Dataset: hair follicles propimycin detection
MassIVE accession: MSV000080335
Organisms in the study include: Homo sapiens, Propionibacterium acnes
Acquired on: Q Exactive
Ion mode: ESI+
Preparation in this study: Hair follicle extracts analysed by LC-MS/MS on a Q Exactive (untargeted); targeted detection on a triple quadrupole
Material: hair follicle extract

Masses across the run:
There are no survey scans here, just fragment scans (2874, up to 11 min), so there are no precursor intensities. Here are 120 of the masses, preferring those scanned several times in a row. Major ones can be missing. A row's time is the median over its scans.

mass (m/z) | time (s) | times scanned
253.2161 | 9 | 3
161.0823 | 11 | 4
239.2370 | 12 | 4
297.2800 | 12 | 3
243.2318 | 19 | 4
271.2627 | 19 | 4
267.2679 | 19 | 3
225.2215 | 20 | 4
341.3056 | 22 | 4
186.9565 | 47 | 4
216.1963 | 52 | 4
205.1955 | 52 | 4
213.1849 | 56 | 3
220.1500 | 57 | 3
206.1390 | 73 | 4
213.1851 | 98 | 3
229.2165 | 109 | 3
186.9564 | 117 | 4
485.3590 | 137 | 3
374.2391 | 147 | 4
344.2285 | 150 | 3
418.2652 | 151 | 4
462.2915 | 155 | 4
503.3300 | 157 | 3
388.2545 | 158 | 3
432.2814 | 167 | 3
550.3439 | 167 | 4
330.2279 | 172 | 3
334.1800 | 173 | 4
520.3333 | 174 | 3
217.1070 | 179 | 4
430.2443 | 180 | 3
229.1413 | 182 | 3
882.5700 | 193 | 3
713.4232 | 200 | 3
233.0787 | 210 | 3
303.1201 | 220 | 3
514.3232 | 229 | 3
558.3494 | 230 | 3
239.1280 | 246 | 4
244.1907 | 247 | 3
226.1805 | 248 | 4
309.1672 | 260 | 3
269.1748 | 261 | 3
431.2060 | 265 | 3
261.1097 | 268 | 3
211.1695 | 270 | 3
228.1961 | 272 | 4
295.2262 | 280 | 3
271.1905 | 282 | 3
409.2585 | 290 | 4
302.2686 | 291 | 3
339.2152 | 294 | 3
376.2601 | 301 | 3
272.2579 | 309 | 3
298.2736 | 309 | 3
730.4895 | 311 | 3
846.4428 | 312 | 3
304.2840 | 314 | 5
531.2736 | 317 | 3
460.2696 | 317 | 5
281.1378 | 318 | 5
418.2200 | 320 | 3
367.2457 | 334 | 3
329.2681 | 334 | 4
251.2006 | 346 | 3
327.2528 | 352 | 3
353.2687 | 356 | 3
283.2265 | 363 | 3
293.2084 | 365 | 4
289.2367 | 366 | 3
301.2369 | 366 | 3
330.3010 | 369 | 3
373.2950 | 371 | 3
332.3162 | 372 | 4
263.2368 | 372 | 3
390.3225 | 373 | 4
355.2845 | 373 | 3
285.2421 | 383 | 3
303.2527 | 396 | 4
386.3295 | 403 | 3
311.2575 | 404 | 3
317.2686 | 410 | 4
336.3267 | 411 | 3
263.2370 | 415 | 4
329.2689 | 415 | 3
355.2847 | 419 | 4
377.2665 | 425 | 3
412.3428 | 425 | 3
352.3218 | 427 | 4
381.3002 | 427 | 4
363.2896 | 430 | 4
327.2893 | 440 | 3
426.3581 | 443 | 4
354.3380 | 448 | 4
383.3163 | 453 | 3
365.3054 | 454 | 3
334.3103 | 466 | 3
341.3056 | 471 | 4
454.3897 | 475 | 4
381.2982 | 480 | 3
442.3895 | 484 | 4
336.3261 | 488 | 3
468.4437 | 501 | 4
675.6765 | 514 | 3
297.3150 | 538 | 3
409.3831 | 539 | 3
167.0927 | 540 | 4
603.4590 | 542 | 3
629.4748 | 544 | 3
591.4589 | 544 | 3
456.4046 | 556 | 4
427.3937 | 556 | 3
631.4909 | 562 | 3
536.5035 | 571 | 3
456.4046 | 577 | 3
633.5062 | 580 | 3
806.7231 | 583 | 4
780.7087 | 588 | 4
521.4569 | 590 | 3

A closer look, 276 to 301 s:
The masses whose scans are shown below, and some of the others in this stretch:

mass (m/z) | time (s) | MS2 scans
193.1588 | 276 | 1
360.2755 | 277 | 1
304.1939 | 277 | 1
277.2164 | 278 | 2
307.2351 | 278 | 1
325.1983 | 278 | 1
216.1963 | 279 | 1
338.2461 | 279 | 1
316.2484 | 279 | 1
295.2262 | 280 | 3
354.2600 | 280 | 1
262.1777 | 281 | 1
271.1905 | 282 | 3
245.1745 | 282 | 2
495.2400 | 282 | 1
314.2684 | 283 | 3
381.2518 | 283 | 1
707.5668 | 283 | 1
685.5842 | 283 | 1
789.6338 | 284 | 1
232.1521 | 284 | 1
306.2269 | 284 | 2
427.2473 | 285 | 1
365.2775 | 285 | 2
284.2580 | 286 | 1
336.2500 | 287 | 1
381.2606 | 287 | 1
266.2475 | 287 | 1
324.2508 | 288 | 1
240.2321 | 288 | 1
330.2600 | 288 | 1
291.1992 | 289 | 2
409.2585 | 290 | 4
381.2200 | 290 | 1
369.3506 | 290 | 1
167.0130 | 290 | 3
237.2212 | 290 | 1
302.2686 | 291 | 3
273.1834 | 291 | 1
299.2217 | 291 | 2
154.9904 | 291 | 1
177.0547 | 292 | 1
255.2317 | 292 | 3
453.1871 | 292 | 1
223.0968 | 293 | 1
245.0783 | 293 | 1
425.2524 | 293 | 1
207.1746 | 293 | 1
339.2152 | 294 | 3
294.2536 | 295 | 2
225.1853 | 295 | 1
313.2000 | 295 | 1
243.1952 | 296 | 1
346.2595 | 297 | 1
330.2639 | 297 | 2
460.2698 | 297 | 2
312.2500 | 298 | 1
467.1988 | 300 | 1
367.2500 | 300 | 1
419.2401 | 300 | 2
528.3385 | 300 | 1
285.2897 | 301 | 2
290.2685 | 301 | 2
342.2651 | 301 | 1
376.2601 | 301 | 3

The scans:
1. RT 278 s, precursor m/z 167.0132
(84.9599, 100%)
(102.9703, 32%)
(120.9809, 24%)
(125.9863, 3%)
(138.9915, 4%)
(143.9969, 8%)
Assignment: Likely inorganic or metal-containing ion.

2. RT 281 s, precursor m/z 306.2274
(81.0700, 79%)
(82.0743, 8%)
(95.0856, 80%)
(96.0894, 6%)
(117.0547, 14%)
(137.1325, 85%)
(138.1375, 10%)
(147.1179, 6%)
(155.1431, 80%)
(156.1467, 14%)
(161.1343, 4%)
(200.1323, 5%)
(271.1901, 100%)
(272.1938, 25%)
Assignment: Mass differences fit H2O + NH3 to 271.1901. Peaks explained: 271.1901 C15H27O4+, 137.1325 C10H17+. Ion formula probably C15H32NO5+.

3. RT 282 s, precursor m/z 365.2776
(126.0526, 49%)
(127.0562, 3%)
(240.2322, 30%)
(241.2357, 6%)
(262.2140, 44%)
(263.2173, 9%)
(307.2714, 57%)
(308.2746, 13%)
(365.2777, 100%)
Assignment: Assigned product ions: 307.2714 C17H36N2NaO+, 262.2140 C15H29NNaO+, 126.0526 C4H9NNaO2+. Lauramidopropyl betaine, CCCCCCCCCCCC(=O)NCCC[N+](C)(C)CC(=O)[O-] or a close isomer (C19H38N2O3, [M+Na]+). Class: Carboxylic acids and derivatives.

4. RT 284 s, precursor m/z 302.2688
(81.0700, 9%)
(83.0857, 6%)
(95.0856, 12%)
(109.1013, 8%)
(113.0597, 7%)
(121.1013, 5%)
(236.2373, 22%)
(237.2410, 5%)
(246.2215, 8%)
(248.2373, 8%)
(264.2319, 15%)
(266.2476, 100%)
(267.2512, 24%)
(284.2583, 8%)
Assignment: Peaks explained: 284.2583 C17H34NO2+, 266.2476 C17H32NO+, 248.2373 C17H30N+, 236.2373 C16H30N+, 95.0856 C7H11+, 81.0700 C6H9+. Ion C17H36NO3+, likely [M+H]+ of C17H35NO3; structure open.

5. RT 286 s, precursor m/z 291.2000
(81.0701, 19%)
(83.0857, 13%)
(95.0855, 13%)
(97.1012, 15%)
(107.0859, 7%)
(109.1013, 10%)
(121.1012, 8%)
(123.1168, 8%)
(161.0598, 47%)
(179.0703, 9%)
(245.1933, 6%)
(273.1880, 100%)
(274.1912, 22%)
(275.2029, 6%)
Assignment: Ion formula probably C15H31O3S+. This scan alone may not settle the call.

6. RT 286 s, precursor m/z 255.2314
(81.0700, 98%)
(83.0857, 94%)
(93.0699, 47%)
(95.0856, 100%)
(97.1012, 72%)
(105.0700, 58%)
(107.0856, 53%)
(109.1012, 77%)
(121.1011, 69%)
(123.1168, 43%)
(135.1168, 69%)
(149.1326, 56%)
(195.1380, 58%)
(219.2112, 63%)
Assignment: Assigned ions: 109.1012 C8H13+, 95.0856 C7H11+, 83.0857 C6H11+, 81.0700 C6H9+. Composition C16H31O2+; not identified further.

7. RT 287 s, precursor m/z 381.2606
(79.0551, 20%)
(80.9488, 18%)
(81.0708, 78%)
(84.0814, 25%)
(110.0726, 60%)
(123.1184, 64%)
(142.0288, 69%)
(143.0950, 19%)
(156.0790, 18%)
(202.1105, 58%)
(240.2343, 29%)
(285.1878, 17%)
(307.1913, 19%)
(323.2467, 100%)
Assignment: Low-mass fragments fit 84.0814 C5H10N+, 81.0708 C6H9+, 79.0551 C6H7+. Commonly read as 84.0814 (lysine or pipecolate immonium), though other structures fit.

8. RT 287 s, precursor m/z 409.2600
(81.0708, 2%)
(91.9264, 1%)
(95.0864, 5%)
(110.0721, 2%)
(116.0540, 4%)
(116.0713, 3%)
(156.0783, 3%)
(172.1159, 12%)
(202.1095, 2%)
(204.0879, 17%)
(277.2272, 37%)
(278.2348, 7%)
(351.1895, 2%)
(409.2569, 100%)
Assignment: Low-mass fragments fit 116.0713 C5H10NO2+, 95.0864 C7H11+.

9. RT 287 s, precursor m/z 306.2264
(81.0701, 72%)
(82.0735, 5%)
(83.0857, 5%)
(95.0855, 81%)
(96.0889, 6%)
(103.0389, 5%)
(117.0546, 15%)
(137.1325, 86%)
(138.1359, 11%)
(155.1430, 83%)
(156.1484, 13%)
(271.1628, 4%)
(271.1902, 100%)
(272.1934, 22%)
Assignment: Mass differences fit H2O + NH3 to 271.1902. Fragment formulas: 271.1902 C15H27O4+, 155.1430 C10H19O+, 137.1325 C10H17+. Ion formula probably C15H32NO5+.

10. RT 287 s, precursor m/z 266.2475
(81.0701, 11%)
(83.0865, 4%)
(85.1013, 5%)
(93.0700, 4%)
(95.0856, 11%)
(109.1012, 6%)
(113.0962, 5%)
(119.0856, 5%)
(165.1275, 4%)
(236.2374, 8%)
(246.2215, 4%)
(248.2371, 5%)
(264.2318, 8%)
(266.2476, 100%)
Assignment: Appears at about the same time as scan 4, and together they fit one molecule, C17H35NO3, as [M+H]+ there and [M+H-2H2O]+ here. So this ion is probably C17H32NO+.

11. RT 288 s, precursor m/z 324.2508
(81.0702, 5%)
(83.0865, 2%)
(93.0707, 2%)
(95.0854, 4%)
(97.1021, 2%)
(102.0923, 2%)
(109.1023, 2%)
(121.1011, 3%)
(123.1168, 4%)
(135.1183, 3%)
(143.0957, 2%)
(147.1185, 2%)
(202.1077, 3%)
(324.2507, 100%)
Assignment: Elutes with scan 4, and the two masses fit one molecule, C17H35NO3, as [M+H]+ there and [M+Na]+ here. So this ion is probably C17H35NNaO3+.

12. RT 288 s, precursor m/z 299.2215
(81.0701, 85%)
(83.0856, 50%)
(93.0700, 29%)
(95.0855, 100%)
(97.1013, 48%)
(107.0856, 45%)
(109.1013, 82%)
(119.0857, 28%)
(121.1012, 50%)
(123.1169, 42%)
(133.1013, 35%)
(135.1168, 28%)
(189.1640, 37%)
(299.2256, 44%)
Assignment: Assigned product ions: 109.1013 C8H13+, 107.0856 C8H11+, 97.1013 C7H13+, 95.0855 C7H11+, 83.0856 C6H11+, 81.0701 C6H9+. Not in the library, but it fragments like MG 18:2 offset by -56.0626 = -C4H8. 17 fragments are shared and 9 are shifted. Formula C17H30O4, [M+H]+. The formula is firmer than the structure.

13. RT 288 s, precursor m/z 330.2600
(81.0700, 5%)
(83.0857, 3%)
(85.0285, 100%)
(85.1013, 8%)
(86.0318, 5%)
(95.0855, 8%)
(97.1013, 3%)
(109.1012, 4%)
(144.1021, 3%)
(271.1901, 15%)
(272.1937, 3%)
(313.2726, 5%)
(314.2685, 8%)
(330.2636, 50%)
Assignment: Low-mass fragments fit 95.0855 C7H11+, 85.1013 C6H13+, 85.0285 C4H5O2+.

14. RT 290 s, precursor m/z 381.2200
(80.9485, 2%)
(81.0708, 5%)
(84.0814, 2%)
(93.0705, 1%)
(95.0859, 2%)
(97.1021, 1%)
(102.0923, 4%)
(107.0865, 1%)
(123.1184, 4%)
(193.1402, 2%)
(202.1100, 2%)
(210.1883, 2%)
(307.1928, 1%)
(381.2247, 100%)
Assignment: Low-mass fragments fit 102.0923 C5H12NO+, 97.1021 C7H13+, 95.0859 C7H11+, 84.0814 C5H10N+, 81.0708 C6H9+. Commonly read as 84.0814 (lysine or pipecolate immonium), though other structures fit.

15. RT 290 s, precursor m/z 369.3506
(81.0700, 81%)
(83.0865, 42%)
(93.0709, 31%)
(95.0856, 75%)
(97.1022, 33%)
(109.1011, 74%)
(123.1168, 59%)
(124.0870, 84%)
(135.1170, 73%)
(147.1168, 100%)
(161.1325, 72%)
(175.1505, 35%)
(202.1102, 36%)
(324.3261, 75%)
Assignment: Low-mass fragments fit 161.1325 C12H17+, 147.1168 C11H15+, 109.1011 C8H13+, 95.0856 C7H11+, 81.0700 C6H9+.

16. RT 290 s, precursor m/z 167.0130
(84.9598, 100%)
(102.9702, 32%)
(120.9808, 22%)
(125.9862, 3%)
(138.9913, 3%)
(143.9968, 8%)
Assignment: Likely inorganic or metal-containing ion.

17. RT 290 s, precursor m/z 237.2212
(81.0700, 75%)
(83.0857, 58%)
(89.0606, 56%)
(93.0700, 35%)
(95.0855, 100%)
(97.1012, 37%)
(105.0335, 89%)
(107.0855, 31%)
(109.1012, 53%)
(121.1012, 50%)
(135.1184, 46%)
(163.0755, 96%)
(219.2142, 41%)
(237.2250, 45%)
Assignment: Peaks explained: 109.1012 C8H13+, 97.1012 C7H13+, 95.0855 C7H11+, 93.0700 C7H9+, 83.0857 C6H11+, 81.0700 C6H9+. Composition C16H29O+; not identified further.

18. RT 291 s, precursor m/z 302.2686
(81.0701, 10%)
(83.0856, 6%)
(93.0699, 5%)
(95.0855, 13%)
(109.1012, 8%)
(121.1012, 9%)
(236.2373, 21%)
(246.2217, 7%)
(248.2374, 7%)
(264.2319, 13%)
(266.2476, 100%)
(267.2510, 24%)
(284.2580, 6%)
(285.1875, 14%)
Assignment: Fragments: 266.2476 C17H32NO+, 236.2373 C16H30N+. Ion C17H36NO3+, likely [M+H]+ of C17H35NO3; structure open.

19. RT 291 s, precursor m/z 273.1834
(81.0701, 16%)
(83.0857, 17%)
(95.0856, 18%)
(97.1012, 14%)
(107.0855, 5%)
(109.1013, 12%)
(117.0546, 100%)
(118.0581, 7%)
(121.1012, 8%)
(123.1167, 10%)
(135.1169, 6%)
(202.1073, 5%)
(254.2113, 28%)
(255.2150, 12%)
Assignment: Low-mass fragments fit 109.1013 C8H13+, 97.1012 C7H13+, 95.0856 C7H11+, 83.0857 C6H11+, 81.0701 C6H9+.

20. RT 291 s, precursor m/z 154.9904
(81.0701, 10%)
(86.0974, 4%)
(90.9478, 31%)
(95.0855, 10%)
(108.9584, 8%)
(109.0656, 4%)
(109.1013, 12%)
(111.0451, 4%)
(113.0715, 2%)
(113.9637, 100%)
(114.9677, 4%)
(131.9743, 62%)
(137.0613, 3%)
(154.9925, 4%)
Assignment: Likely iron adduct ion: FeC4H7N2O+.

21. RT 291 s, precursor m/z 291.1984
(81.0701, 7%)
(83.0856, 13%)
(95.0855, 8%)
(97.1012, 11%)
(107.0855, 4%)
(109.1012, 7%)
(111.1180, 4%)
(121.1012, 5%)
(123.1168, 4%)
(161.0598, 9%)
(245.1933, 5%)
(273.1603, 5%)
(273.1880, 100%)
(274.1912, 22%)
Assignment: Mass differences fit H2O to 273.1880. Tentative formulas, best first: C15H31O3S+, score 0.54. The first would be C15H30O3S as [M+H]+. Under C15H31O3S+: fragment formulas: 273.1880 C15H29O2S+, 83.0856 C6H11+.

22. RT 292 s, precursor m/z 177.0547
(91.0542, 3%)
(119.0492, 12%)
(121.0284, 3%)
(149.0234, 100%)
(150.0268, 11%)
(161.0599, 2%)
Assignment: Composition C10H9O3+; not identified further. May be an in-source fragment.

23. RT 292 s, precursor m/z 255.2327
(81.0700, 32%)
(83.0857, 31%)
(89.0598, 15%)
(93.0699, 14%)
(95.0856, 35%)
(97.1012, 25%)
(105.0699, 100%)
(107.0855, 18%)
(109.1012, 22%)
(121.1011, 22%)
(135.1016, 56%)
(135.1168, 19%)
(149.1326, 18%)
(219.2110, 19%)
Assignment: Fragments: 105.0699 C8H9+, 95.0856 C7H11+, 81.0700 C6H9+. Composition C16H31O2+; not identified further. Class: Fatty Acyls.

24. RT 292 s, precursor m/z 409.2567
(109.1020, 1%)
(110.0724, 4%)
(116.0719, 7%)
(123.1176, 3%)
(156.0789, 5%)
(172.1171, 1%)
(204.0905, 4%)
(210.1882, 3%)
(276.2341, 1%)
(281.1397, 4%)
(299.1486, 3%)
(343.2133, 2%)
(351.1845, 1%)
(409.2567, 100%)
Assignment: Ion formula probably C21H38NaO6+.

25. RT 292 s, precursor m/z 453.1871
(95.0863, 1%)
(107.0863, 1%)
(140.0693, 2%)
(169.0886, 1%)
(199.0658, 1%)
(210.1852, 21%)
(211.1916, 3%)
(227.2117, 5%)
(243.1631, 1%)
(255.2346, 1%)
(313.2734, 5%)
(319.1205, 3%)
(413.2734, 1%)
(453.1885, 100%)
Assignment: Ion formula probably C24H30NaO7+. This ion alone may not settle the call.

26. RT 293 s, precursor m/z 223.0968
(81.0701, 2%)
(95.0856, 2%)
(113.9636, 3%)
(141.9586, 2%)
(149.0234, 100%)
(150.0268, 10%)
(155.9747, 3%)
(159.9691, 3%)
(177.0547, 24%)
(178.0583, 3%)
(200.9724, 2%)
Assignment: Fragment formulas: 177.0547 C10H9O3+, 149.0234 C8H5O3+. C12H14O4, seen as [M+H]+; assigned to Diethyl phthalate, CCOC(=O)c1ccccc1C(=O)OCC. Class: Benzene and substituted derivatives.
Chance of each structure for C12H14O4 [M+H]+: Diethyl phthalate, CCOC(=O)c1ccccc1C(=O)OCC, p=0.91; not listed, p=0.09

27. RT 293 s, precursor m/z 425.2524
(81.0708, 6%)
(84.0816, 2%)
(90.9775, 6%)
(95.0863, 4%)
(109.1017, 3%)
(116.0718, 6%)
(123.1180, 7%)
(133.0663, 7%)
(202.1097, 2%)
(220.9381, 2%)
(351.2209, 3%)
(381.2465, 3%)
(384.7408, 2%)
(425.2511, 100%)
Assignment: Low-mass fragments fit 109.1017 C8H13+, 95.0863 C7H11+, 84.0816 C5H10N+, 81.0708 C6H9+. Commonly read as 84.0816 (lysine or pipecolate immonium), though other structures fit.

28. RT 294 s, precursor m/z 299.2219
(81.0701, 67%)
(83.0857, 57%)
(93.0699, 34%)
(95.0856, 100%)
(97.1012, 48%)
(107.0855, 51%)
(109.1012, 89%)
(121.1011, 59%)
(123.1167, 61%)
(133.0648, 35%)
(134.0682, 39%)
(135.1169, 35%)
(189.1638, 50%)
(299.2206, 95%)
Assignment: Fragment formulas: 109.1012 C8H13+, 95.0856 C7H11+, 83.0857 C6H11+, 81.0701 C6H9+. Composition C17H31O4+; not identified further.

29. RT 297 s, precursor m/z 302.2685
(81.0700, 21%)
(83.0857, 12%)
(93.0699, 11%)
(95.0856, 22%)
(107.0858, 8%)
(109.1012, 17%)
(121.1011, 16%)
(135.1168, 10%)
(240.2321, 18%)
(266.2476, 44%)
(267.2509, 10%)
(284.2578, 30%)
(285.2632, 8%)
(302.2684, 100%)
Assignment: Assigned ions: 284.2578 C17H34NO2+, 266.2476 C17H32NO+, 95.0856 C7H11+. Composition C17H36NO3+; not identified further.

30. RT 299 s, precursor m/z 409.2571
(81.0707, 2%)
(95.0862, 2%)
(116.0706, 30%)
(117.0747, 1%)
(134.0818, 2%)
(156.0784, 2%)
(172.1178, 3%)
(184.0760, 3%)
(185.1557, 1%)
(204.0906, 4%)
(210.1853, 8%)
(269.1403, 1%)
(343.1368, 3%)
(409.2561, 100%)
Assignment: Low-mass fragments fit 134.0818 C5H12NO3+, 116.0706 C5H10NO2+, 95.0862 C7H11+, 81.0707 C6H9+.

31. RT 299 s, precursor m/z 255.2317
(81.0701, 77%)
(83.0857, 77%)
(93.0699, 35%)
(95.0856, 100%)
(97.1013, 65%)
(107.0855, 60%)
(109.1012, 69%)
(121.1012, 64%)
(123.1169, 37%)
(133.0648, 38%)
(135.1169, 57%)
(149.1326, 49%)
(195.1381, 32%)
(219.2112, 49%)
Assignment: Assigned product ions: 95.0856 C7H11+, 83.0857 C6H11+, 81.0701 C6H9+. Composition C16H31O2+; not identified further.

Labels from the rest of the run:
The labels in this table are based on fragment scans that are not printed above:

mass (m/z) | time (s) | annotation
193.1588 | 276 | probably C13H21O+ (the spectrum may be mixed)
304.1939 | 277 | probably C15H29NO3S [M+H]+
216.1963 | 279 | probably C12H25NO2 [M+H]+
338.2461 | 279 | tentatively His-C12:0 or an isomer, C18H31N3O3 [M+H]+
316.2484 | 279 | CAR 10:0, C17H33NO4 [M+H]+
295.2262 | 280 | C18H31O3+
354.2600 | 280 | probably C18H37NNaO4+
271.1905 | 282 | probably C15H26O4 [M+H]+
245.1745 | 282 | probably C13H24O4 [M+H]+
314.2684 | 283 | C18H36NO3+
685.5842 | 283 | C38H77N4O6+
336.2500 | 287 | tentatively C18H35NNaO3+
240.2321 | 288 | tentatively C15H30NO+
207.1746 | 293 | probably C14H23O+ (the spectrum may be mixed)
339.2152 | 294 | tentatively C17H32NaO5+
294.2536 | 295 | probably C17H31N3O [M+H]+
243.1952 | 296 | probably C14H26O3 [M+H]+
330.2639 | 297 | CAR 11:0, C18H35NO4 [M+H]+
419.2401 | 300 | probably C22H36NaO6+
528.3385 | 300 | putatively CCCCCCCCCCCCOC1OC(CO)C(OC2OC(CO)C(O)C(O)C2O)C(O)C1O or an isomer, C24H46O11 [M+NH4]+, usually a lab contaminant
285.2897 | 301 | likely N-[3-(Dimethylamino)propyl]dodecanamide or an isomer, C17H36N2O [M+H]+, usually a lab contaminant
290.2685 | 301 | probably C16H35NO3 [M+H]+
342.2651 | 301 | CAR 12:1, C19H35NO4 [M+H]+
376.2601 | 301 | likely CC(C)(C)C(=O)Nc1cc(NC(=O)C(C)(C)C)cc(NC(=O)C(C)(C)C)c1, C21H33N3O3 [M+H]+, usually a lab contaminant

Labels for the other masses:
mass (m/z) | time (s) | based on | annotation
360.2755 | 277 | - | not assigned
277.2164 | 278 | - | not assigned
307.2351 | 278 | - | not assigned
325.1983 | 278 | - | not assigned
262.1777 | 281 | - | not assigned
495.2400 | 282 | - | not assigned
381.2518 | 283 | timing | probably [M+K]+ of the molecule that gives 365.2775 (Lauramidopropyl betaine or an isomer), usually a lab contaminant
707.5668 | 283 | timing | probably [2M+Na]+ of the molecule that gives 365.2775 (Lauramidopropyl betaine or an isomer), usually a lab contaminant
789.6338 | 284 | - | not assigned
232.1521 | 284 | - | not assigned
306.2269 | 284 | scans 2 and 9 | tentatively C15H32NO5+
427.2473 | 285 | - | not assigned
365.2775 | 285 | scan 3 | Lauramidopropyl betaine or an isomer, C19H38N2O3 [M+Na]+, usually a lab contaminant
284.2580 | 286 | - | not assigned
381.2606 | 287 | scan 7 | not assigned
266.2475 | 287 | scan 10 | tentatively C17H32NO+
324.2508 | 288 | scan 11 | probably C17H35NO3 [M+Na]+
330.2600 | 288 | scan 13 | not assigned
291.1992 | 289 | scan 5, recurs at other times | tentatively C15H31O3S+ (perhaps background, or a peak's tail)
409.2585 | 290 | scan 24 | tentatively C21H38NaO6+
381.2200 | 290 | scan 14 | not assigned
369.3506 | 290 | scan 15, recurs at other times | not assigned (perhaps background, or a peak's tail)
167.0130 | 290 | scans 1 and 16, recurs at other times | probably an inorganic or metal-containing ion (perhaps background, or a peak's tail)
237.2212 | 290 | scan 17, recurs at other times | C16H29O+ (perhaps background, or a peak's tail)
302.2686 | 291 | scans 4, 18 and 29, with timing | probably [M+H]+ of the molecule that gives 324.2508 (C17H35NO3)
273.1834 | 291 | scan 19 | not assigned
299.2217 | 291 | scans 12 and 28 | probably C17H30O4 [M+H]+
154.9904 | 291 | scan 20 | probably an iron adduct ion
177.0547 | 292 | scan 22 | C10H9O3+
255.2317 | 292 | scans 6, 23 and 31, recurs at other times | C16H31O2+ (perhaps background, or a peak's tail)
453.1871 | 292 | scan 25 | tentatively C24H30NaO7+
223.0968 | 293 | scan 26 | Diethyl phthalate, C12H14O4 [M+H]+, usually a lab contaminant
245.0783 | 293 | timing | probably [M+Na]+ of the molecule that gives 223.0968 (Diethyl phthalate), usually a lab contaminant
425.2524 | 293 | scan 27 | not assigned
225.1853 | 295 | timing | probably [M+H-H2O]+ of the molecule that gives 243.1952 (C14H26O3)
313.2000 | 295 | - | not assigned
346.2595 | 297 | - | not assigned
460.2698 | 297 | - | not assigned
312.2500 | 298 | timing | probably [M+Na]+ of the molecule that gives 290.2685 (C16H35NO3)
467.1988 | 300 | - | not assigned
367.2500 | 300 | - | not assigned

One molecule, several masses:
- At 285 s, 3 masses probably come from one molecule, Lauramidopropyl betaine or an isomer (C19H38N2O3), usually a lab contaminant: 365.2775 [M+Na]+, 381.2518 [M+K]+ and 707.5668 [2M+Na]+.
- At 288 s, 2 masses probably come from one molecule, C17H35NO3: 324.2508 [M+Na]+ and 302.2686 [M+H]+.
- At 293 s, 2 masses probably come from one molecule, Diethyl phthalate (C12H14O4), usually a lab contaminant: 223.0968 [M+H]+ and 245.0783 [M+Na]+.
- At 296 s, 2 masses probably come from one molecule, C14H26O3: 243.1952 [M+H]+ and 225.1853 [M+H-H2O]+.
- At 301 s, 2 masses probably come from one molecule, C16H35NO3: 290.2685 [M+H]+ and 312.2500 [M+Na]+.